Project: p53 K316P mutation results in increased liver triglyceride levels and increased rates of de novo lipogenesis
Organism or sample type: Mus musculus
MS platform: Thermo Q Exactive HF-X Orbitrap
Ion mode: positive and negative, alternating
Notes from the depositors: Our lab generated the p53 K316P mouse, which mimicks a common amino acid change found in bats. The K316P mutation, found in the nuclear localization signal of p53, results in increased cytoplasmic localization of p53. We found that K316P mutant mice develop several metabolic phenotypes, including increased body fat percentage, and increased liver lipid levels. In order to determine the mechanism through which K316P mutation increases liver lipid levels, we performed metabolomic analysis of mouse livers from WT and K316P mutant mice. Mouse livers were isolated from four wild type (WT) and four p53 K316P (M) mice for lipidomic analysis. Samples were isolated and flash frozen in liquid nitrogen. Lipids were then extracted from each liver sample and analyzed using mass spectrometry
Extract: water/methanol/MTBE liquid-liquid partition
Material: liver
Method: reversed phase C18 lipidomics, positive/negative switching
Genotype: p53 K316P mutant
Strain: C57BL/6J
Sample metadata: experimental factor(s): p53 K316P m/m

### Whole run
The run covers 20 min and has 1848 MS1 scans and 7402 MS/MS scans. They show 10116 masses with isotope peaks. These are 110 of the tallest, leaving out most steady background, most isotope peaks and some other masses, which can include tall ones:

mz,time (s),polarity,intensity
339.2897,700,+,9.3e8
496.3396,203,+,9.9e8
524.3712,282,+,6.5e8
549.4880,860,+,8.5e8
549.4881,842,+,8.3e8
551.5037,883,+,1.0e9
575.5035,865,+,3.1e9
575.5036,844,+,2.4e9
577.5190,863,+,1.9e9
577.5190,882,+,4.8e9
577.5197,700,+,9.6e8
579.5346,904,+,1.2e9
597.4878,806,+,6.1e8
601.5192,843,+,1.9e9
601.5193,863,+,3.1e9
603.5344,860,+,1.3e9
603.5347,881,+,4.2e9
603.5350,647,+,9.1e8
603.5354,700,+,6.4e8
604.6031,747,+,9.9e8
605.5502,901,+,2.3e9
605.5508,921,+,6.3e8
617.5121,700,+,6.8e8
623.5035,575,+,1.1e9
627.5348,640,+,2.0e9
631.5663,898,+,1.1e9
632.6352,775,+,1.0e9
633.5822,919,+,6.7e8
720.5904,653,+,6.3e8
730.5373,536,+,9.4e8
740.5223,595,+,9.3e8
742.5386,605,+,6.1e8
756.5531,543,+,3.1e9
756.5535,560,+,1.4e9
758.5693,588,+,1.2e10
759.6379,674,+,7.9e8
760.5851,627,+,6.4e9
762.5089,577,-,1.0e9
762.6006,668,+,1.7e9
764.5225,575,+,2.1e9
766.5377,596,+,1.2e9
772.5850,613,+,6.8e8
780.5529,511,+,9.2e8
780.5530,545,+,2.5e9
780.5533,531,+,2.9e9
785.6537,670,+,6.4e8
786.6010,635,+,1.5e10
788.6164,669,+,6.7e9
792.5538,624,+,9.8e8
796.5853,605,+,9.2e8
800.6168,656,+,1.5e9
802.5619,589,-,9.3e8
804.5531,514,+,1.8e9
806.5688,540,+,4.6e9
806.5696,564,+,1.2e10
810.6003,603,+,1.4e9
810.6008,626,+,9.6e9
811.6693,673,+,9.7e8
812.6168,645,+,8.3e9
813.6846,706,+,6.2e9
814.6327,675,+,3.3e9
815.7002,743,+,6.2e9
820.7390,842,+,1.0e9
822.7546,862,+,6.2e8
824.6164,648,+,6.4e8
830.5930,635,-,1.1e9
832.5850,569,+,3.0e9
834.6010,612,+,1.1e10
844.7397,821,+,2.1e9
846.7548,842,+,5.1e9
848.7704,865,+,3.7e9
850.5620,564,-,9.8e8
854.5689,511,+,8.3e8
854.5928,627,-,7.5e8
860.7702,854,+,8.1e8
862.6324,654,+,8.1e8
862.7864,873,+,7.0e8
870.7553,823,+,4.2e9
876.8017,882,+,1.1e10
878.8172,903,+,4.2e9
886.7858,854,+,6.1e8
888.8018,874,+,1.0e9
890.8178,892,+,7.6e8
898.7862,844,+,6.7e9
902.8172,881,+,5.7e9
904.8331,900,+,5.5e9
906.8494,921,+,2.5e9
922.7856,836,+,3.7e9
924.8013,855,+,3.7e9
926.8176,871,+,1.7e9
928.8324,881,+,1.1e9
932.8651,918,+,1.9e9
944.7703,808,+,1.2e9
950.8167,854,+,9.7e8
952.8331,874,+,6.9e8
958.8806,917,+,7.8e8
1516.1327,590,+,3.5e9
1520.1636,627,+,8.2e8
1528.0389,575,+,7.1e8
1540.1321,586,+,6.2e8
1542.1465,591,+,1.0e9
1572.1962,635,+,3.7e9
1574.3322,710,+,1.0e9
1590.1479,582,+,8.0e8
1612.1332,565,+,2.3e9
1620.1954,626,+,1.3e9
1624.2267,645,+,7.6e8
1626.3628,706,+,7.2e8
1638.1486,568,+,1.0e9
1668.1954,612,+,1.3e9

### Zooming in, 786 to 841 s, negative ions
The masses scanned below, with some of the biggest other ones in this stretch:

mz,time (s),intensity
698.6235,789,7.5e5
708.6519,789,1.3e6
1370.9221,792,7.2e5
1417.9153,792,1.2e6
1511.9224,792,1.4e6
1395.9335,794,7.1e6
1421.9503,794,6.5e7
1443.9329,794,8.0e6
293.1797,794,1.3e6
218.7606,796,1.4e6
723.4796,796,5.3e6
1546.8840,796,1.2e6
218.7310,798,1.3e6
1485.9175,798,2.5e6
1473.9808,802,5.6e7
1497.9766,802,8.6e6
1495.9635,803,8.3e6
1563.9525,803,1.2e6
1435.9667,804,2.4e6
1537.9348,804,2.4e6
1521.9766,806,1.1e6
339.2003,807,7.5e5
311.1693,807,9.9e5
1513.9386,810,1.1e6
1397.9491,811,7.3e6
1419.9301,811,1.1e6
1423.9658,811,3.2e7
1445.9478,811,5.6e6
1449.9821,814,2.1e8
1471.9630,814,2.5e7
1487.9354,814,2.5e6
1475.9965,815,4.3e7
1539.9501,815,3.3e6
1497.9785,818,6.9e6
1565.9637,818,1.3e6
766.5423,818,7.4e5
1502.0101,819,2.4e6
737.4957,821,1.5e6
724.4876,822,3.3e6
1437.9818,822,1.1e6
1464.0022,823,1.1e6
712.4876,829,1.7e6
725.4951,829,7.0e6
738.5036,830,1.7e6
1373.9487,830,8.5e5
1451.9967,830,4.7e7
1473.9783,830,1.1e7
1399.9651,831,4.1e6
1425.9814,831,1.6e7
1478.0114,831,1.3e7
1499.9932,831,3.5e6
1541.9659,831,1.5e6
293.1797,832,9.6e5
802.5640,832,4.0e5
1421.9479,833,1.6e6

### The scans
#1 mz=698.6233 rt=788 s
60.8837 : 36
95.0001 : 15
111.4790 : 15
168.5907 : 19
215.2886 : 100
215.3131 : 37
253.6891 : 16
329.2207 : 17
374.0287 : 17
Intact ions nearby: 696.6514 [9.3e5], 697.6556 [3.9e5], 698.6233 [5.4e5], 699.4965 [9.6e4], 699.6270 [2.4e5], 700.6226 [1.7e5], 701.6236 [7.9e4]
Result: Tentative composition C43H85ClNO3-. Another ion of the same compound would help confirm this. Some main peaks are unassigned, so the spectrum may be mixed.

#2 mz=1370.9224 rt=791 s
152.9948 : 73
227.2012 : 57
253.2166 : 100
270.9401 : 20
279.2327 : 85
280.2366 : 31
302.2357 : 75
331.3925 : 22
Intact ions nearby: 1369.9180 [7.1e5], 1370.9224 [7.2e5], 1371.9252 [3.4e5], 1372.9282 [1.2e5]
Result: Tentative composition C75H135O17P2-. The selected precursor is its M+1 isotope peak.

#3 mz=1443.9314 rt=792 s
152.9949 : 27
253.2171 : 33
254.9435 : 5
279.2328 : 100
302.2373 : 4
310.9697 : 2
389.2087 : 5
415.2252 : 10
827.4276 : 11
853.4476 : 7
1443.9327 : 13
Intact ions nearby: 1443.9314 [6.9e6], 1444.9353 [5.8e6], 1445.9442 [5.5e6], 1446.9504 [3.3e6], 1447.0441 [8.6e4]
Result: Tentative composition C79H138NaO17P2-. Another ion of the same compound would help confirm this.

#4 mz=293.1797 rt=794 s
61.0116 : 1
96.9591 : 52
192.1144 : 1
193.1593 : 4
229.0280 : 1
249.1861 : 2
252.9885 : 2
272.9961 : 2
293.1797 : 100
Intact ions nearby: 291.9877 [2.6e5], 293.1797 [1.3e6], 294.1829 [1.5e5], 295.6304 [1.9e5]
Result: Ion C14H29O4S-, likely [M-H]- of C14H30O4S; structure open.

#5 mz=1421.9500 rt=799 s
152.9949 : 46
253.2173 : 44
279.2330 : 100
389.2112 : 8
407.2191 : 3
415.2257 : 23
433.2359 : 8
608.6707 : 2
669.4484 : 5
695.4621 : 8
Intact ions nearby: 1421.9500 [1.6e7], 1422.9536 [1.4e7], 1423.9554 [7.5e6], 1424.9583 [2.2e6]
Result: Ion C79H139O17P2-, likely [M-H]- of C79H140O17P2; structure open. Confidence 0.72. Class: Glycerophospholipids.
Annotated peaks: 253.2173 = C16H29O2-; 279.2330 = C18H31O2-; 389.2112 = C19H34O6P-; 415.2257 = C21H36O6P-

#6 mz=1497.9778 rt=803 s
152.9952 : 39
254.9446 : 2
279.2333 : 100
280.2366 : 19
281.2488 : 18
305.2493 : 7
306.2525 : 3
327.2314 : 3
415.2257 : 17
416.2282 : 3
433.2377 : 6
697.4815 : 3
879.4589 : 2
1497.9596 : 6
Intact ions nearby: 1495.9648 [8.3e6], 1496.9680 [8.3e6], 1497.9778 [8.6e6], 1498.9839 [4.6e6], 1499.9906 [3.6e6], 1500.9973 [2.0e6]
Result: Tentative composition C85H143O17P2-. Confidence 0.66.
Annotated peaks: 279.2333 = C18H31O2-; 281.2488 = C18H33O2-; 305.2493 = C20H33O2-; 415.2257 = C21H36O6P-; 433.2377 = C21H38O7P-

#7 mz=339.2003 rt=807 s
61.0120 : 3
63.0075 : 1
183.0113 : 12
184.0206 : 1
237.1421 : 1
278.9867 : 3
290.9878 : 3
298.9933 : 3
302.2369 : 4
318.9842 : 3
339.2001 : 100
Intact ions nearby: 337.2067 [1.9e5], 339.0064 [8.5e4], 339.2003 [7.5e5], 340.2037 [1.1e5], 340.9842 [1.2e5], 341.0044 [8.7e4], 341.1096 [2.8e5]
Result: Ion C19H31O3S-, likely [M-H]- of C19H32O3S; structure open.

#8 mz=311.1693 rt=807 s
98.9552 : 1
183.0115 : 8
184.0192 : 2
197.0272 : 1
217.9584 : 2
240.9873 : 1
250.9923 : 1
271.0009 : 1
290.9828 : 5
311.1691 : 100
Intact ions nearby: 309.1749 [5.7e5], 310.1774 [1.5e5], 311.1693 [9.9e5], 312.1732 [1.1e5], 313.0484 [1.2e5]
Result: Ion formula C17H27O3S-; adduct and structure open.

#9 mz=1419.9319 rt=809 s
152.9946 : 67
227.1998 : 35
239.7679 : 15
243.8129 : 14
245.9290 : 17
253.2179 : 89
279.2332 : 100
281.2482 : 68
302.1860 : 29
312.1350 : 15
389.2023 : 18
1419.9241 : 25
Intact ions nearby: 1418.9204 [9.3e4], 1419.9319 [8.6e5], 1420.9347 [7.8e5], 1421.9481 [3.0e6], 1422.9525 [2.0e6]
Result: Tentative composition C77H138NaO17P2-. Confidence 0.69. Class: Glycerophospholipids. Another ion of the same compound would help confirm this.
Annotated peaks: 152.9946 = CH7NaO5P-; 253.2179 = C16H29O2-; 279.2332 = C18H31O2-; 281.2482 = C16H34NaO2-; 1419.9241 = C77H138NaO17P2- (precursor)

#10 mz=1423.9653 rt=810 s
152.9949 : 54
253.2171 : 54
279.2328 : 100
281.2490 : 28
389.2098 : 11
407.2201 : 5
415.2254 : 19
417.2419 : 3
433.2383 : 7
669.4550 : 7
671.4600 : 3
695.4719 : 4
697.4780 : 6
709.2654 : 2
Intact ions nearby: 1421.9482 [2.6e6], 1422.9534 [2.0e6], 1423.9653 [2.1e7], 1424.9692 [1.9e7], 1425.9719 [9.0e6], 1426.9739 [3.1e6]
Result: Tentative composition C79H141O17P2-.

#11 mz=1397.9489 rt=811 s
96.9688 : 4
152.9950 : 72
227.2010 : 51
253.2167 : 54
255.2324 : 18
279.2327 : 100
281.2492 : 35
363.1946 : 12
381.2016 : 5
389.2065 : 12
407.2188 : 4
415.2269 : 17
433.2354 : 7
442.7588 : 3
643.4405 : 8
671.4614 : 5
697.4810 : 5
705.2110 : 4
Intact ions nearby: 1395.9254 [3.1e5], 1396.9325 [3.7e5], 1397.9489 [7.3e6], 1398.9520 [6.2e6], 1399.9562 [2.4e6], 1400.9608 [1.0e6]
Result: Tentative composition C77H139O17P2-. A better scan would help confirm this.

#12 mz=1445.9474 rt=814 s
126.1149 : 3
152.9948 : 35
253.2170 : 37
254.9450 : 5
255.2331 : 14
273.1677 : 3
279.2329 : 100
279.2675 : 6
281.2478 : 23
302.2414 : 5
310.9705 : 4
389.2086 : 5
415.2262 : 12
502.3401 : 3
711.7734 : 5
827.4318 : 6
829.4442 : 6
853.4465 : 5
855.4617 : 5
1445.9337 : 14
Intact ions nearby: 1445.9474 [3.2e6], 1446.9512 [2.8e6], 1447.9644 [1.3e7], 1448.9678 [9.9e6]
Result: Tentative composition C79H140NaO17P2-. Another ion of the same compound would help confirm this. Confidence 0.71.
Annotated peaks: 152.9948 = CH7NaO5P-; 254.9450 = C3H6NaO8P2-; 255.2331 = C16H31O2-; 279.2329 = C18H31O2-; 279.2675 = C17H36NaO-; 281.2478 = C16H34NaO2-; 389.2086 = C17H35NaO6P-

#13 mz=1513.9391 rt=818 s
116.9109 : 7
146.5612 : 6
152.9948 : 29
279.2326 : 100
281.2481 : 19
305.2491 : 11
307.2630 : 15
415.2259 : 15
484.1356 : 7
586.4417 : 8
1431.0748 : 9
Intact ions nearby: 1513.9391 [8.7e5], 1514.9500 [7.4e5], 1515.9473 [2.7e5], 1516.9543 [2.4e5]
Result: Tentatively the lipid CL 72:9 (C81H140O17P2, [M-H+HCOONa]-). Another ion of the same compound would help confirm this. Confidence 0.54.
Annotated peaks: 152.9948 = CH7NaO5P-; 279.2326 = C16H32NaO2-; 281.2481 = C16H34NaO2-; 305.2491 = C20H33O2-; 307.2630 = C18H36NaO2-

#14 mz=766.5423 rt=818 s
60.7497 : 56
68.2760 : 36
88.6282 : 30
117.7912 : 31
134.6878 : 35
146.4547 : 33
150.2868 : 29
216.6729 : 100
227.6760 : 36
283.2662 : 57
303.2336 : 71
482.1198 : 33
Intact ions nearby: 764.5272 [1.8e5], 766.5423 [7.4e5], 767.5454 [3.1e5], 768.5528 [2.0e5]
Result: Ion formula C43H77NO8P-; adduct and structure open. A better scan would help confirm this. Some main peaks are unassigned, so the spectrum may be mixed.

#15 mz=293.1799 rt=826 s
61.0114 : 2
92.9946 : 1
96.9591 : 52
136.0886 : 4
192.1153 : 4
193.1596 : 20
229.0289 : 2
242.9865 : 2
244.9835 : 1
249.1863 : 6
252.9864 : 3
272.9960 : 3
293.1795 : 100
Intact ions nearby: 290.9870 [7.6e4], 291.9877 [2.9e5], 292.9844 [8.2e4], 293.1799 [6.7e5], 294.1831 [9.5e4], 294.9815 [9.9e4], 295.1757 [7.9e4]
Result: Ion C14H29O4S-, likely [M-H]- of C14H30O4S; structure open.

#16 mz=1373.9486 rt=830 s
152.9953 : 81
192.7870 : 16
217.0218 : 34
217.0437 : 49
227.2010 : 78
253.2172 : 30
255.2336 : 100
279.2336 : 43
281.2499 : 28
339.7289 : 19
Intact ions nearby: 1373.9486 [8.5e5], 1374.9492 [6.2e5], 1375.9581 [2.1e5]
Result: Tentatively the lipid CL 66:3 (C75H140O17P2, [M-H]-). A better scan would help confirm this. Confidence 0.68.
Annotated peaks: 253.2172 = C16H29O2-; 255.2336 = C16H31O2-; 279.2336 = C18H31O2-; 281.2499 = C18H33O2-

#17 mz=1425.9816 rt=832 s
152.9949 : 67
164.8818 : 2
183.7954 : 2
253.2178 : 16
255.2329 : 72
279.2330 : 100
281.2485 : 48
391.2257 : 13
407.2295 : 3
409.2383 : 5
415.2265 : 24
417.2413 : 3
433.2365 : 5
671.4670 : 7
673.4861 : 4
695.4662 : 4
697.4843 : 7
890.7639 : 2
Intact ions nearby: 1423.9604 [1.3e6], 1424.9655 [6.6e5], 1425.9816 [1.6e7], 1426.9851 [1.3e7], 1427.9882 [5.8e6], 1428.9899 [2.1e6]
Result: Tentative composition C79H143O17P2-. Confidence 0.69. Class: Glycerophospholipids.
Annotated peaks: 253.2178 = C16H29O2-; 255.2329 = C16H31O2-; 279.2330 = C18H31O2-; 391.2257 = C19H36O6P-; 415.2265 = C21H36O6P-; 433.2365 = C21H38O7P-

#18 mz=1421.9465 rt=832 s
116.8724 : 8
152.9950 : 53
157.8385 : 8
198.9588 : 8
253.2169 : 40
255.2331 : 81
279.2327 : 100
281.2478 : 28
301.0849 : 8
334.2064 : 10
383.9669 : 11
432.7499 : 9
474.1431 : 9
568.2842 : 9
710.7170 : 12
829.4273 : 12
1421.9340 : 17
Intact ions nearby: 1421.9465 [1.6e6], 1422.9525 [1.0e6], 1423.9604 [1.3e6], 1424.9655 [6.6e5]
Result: Tentative composition C79H139O17P2-. A better scan would help confirm this.

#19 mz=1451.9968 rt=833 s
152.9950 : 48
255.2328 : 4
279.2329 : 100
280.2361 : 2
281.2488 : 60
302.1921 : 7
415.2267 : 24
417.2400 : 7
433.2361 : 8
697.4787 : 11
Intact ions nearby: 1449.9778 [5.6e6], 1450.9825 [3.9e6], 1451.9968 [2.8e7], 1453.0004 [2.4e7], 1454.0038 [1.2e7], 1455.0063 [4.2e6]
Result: Tentative composition C81H145O17P2-. Confidence 0.66.
Annotated peaks: 279.2329 = C18H31O2-; 281.2488 = C18H33O2-; 415.2267 = C21H36O6P-; 433.2361 = C21H38O7P-

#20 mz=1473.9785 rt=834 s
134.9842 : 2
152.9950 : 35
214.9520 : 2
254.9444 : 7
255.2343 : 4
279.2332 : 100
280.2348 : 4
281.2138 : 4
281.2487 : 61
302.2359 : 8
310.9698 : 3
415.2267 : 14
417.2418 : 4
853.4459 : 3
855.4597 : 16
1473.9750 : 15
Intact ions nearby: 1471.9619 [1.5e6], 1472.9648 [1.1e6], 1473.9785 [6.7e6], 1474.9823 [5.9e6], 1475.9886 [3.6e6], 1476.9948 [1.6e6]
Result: Tentative composition C83H143O17P2-. Confidence 0.64.
Annotated peaks: 255.2343 = C16H31O2-; 279.2332 = C18H31O2-; 281.2138 = C17H29O3-; 281.2487 = C18H33O2-; 415.2267 = C21H36O6P-; 417.2418 = C21H38O6P-; 1473.9750 = C83H143O17P2- (precursor)

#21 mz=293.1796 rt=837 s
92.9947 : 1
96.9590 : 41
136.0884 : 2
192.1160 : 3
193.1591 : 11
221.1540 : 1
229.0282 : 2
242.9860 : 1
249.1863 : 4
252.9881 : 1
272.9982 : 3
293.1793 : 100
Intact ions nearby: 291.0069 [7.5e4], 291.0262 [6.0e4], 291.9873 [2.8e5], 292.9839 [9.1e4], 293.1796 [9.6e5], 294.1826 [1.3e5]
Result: Ion C14H29O4S-, likely [M-H]- of C14H30O4S; structure open.

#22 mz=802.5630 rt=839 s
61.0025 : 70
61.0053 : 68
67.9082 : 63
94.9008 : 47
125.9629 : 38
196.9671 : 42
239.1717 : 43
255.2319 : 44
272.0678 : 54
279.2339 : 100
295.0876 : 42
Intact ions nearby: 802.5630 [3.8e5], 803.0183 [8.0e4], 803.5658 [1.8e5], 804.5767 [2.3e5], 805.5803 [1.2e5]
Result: Ion formula C43H81NO10P-; adduct and structure open. A better scan would help confirm this. Some main peaks are unassigned, so the spectrum may be mixed.

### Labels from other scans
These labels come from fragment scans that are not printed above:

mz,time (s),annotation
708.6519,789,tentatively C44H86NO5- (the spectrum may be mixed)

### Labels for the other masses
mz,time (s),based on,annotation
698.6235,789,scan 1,tentatively C43H85ClNO3- (the spectrum may be mixed)
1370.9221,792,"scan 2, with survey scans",probably an isotope peak of 1369.9167
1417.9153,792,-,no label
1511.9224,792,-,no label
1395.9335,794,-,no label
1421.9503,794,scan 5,probably C79H140O17P2 [M-H]-
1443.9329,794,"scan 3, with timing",probably [M+Na-2H]- of the molecule that gives 1421.9503 (C79H140O17P2)
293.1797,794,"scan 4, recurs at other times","probably C14H30O4S [M-H]- (perhaps background, or a peak's tail)"
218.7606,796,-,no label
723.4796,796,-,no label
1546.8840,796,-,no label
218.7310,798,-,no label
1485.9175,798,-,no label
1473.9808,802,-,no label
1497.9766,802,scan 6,tentatively C85H143O17P2-
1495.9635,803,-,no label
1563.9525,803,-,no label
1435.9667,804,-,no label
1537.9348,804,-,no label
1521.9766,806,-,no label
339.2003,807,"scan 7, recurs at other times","probably C19H32O3S [M-H]- (perhaps background, or a peak's tail)"
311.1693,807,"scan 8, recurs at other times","probably C17H27O3S- (perhaps background, or a peak's tail)"
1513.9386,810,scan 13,"tentatively CL 72:9, C81H140O17P2 [M-H+HCOONa]-"
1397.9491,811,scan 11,tentatively C77H139O17P2-
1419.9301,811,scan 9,tentatively C77H138NaO17P2-
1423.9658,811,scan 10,tentatively C79H141O17P2-
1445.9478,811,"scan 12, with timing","tentatively C79H140NaO17P2-, though it may just be [M-H]- of the molecule that gives 1513.9386 (tentatively CL 72:9)"
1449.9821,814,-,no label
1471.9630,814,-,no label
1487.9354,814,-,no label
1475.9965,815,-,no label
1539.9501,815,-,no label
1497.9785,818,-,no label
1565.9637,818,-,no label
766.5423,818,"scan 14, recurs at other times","probably C43H77NO8P- (the spectrum may be mixed) (perhaps background, or a peak's tail)"
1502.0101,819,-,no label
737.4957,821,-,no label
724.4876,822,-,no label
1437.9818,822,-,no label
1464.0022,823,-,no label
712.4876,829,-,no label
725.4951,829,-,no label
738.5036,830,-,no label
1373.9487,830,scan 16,"tentatively CL 66:3, C75H140O17P2 [M-H]-"
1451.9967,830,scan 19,tentatively C81H145O17P2-
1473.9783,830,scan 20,tentatively C83H143O17P2-
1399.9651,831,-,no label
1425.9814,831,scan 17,tentatively C79H143O17P2-
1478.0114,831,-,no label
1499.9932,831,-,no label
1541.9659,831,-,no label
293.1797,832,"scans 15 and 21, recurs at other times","probably C14H30O4S [M-H]- (perhaps background, or a peak's tail)"
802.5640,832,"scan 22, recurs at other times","probably C43H81NO10P- (the spectrum may be mixed) (perhaps background, or a peak's tail)"
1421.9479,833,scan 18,tentatively C79H139O17P2-

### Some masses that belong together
- At 794 s, 2 masses probably come from one molecule, C79H140O17P2: 1421.9503 [M-H]- and 1443.9329 [M+Na-2H]-.